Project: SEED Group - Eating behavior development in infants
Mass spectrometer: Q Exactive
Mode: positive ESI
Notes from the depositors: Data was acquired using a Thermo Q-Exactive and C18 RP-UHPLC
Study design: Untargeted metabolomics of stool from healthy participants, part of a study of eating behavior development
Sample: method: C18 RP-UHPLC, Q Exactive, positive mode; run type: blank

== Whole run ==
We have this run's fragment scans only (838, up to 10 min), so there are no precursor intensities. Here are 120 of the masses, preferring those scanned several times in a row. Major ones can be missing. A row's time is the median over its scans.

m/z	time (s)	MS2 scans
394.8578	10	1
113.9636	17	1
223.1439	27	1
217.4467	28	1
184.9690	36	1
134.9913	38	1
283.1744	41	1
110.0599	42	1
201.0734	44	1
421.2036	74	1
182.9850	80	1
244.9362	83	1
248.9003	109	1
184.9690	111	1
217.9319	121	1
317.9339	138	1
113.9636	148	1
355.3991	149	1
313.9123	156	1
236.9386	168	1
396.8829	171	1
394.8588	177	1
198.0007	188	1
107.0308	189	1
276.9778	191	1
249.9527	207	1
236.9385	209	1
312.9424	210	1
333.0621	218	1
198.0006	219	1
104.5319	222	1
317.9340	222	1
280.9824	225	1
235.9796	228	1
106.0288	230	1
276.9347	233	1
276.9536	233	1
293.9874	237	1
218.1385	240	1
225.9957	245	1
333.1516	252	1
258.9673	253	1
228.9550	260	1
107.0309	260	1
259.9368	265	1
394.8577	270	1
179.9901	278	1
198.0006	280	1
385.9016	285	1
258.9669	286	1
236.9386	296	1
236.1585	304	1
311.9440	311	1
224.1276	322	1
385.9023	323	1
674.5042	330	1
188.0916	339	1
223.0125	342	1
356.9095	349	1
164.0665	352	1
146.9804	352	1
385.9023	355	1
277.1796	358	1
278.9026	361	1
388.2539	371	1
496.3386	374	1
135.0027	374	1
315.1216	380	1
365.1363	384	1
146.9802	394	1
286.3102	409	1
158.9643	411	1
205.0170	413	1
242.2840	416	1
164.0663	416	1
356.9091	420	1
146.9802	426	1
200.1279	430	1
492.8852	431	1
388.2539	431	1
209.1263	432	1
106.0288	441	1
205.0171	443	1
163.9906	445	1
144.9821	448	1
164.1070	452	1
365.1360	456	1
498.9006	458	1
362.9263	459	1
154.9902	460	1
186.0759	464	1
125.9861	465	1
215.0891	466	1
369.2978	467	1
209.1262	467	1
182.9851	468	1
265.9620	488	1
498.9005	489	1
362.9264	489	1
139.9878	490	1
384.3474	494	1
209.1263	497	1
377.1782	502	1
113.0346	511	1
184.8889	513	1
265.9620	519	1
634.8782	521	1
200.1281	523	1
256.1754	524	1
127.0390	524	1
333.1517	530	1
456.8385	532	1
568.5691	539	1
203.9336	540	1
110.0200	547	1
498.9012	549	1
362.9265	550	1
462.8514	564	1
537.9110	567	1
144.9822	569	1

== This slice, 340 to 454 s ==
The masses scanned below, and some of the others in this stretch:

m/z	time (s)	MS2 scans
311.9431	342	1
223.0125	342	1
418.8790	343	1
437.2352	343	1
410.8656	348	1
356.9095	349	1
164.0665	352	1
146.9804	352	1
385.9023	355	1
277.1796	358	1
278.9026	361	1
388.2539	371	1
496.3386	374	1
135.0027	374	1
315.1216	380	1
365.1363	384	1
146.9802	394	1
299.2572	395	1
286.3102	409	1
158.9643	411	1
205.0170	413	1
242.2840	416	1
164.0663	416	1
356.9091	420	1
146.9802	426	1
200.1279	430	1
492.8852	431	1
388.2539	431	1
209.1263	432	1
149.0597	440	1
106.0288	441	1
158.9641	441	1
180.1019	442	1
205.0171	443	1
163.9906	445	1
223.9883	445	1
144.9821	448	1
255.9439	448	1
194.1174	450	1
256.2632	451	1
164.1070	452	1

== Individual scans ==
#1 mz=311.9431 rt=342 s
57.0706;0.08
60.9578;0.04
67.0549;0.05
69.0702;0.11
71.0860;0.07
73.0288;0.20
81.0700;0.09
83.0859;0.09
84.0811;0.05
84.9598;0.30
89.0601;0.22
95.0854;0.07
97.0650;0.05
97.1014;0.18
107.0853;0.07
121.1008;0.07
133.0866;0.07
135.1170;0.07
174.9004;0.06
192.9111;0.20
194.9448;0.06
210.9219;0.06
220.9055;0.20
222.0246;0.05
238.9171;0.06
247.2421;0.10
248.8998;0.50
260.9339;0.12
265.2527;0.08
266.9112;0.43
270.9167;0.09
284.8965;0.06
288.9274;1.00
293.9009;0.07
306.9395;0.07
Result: Reads as inorganic or metal-containing ion.

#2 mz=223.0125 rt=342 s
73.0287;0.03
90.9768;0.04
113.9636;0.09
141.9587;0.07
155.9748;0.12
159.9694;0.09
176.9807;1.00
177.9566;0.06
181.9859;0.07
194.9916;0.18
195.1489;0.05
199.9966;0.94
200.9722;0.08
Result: Reads as metal adduct ion.

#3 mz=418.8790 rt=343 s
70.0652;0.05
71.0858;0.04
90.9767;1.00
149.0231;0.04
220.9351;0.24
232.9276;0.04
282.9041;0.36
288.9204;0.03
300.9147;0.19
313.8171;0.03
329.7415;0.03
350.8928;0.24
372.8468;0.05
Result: Reads as inorganic or metal-containing ion.

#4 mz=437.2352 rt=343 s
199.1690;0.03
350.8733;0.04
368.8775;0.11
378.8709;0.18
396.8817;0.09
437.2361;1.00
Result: Ion formula C18H38NaO10+; adduct and structure open. Another ion of the same compound would help confirm this.

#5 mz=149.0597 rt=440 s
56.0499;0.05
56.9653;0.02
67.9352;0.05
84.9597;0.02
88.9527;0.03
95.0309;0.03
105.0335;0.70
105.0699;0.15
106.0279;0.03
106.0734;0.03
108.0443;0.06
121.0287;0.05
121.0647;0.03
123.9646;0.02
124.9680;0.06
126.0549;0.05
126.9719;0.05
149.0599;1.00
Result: Ion C9H9O2+, likely [M+H]+ of C9H8O2; structure open.
Assigned peaks: m/z 105.0335 C7H5O+ (C2H4O lost) | m/z 105.0699 C8H9+ (CO2 lost) | m/z 121.0287 C7H5O2+ (C2H4 lost) | m/z 121.0647 C8H9O+ (CO lost) | m/z 149.0599 C9H9O2+ precursor
Candidates for C9H8O2 [M+H]+, with the chance of each: 20% Vinyl benzoate, C=COC(=O)c1ccccc1 | 6% 2,4-benzodioxepine, C1=c2ccccc2=COCO1 | 74% something else

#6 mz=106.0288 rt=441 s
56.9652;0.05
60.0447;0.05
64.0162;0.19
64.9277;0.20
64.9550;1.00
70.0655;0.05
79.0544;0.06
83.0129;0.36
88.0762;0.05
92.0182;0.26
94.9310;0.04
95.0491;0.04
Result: Formula: undetermined. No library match.

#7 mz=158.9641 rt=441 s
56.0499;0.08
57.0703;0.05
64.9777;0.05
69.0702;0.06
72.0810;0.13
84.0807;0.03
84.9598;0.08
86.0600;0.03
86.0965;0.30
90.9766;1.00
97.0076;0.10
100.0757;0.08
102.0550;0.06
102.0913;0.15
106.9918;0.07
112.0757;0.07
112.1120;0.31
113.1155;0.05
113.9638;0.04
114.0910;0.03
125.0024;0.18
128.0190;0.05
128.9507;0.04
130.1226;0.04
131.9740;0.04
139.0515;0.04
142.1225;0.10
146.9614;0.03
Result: Formula: undetermined. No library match.

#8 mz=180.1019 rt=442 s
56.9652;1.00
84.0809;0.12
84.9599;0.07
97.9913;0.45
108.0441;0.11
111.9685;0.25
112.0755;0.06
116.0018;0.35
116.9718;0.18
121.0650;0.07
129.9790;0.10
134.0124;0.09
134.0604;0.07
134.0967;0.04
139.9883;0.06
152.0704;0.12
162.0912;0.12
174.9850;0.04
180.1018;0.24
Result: Ion C10H14NO2+, likely [M+H]+ of C10H13NO2; structure open. Some main peaks are unassigned, so the spectrum may be mixed.

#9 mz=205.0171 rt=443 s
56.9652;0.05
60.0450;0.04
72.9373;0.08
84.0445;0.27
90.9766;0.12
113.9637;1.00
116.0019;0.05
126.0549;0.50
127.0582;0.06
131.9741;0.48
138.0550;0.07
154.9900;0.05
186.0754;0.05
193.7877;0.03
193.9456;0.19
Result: Formula: undetermined. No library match.

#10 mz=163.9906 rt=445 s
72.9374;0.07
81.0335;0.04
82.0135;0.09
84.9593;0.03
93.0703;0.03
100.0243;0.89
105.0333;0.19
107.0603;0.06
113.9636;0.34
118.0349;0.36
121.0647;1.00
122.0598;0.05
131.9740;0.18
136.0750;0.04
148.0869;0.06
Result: Reads as iron adduct ion (FeC5H6N3+). A better scan would help confirm this.

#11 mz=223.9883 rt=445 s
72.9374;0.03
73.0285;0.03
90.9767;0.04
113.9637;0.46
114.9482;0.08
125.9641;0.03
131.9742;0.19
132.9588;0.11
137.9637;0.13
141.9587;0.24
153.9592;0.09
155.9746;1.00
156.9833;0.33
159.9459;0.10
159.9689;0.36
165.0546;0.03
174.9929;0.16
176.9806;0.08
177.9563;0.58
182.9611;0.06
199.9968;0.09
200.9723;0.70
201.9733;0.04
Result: Reads as inorganic or metal-containing ion.

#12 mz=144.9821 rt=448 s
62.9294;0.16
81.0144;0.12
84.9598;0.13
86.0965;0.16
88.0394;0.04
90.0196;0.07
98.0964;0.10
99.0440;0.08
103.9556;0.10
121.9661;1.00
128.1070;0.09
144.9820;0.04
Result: Reads as inorganic or metal-containing ion. A better scan would help confirm this.

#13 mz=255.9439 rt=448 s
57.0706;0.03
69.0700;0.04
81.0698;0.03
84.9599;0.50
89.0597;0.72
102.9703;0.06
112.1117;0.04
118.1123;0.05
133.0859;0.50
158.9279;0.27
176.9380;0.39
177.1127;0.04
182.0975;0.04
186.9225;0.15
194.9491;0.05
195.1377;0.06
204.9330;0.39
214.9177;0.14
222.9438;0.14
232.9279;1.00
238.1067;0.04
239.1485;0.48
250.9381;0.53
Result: Reads as inorganic or metal-containing ion.

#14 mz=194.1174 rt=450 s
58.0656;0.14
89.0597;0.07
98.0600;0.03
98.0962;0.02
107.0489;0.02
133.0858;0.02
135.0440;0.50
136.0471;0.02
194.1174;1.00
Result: Tentatively (4-carboxyphenyl)methyl-trimethylazanium, C[N+](C)(C)Cc1ccc(C(=O)O)cc1 (C11H16NO2, [M]+).
Assigned peaks: m/z 58.0656 C3H8N+ | m/z 98.0600 C5H8NO+ (C6H8O lost) | m/z 107.0489 C7H7O+ (C4H9NO lost) | m/z 135.0440 C8H7O2+ (C3H9N lost) | m/z 194.1174 C11H16NO2+ precursor
Candidates for C11H16NO2 [M]+, with the chance of each: 56% (4-carboxyphenyl)methyl-trimethylazanium, C[N+](C)(C)Cc1ccc(C(=O)O)cc1 | 6% (3-carboxyphenyl)methyl-trimethylazanium, C[N+](C)(C)Cc1cccc(C(=O)O)c1 | 38% something else

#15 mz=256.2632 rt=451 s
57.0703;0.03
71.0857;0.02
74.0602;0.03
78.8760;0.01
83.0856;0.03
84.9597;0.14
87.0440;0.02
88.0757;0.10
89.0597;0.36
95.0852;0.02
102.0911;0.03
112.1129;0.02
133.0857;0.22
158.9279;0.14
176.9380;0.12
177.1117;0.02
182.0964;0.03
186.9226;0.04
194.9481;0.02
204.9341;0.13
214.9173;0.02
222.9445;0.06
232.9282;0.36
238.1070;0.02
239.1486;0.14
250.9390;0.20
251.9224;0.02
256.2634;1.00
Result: Ion formula C16H34NO+; adduct and structure open. A better scan would help confirm this. Some main peaks are unassigned, so the spectrum may be mixed.

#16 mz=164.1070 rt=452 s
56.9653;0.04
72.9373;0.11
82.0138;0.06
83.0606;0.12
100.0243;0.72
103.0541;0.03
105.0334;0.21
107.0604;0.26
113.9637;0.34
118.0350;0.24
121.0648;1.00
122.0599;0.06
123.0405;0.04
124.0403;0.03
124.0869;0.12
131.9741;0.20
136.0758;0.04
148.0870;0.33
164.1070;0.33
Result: Tentative composition C10H14NO+.

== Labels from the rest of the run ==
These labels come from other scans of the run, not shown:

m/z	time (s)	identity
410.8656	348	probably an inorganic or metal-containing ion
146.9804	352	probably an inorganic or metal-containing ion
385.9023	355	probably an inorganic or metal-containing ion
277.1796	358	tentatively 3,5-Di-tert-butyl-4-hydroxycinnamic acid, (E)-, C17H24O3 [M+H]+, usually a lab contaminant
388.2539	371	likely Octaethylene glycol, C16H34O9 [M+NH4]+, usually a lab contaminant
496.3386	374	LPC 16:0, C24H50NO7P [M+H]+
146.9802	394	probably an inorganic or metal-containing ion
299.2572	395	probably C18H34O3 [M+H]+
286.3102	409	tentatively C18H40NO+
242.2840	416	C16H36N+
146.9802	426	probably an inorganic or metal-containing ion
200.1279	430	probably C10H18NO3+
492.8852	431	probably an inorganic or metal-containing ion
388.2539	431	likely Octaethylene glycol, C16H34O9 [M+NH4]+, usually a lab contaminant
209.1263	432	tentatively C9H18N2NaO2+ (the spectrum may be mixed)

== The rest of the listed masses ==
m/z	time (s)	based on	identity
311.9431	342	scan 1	probably an inorganic or metal-containing ion
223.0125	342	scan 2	probably a metal adduct ion
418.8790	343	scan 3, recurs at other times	probably an inorganic or metal-containing ion (perhaps background, or a peak's tail)
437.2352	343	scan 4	probably C18H38NaO10+
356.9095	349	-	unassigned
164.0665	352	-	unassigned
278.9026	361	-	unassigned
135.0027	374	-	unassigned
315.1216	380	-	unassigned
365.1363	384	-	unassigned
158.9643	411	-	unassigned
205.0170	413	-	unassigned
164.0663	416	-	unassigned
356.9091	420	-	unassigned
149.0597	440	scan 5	probably C9H8O2 [M+H]+
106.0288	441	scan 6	unassigned
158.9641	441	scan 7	unassigned
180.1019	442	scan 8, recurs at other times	probably C10H13NO2 [M+H]+ (the spectrum may be mixed) (perhaps background, or a peak's tail)
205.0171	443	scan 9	unassigned
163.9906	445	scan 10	probably an iron adduct ion
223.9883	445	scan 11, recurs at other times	probably an inorganic or metal-containing ion (perhaps background, or a peak's tail)
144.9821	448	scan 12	probably an inorganic or metal-containing ion
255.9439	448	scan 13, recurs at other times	probably an inorganic or metal-containing ion (perhaps background, or a peak's tail)
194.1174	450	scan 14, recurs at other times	tentatively (4-carboxyphenyl)methyl-trimethylazanium, C11H16NO2 [M]+, usually a lab contaminant (perhaps background, or a peak's tail)
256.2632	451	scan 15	probably C16H34NO+ (the spectrum may be mixed)
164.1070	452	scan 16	tentatively C10H14NO+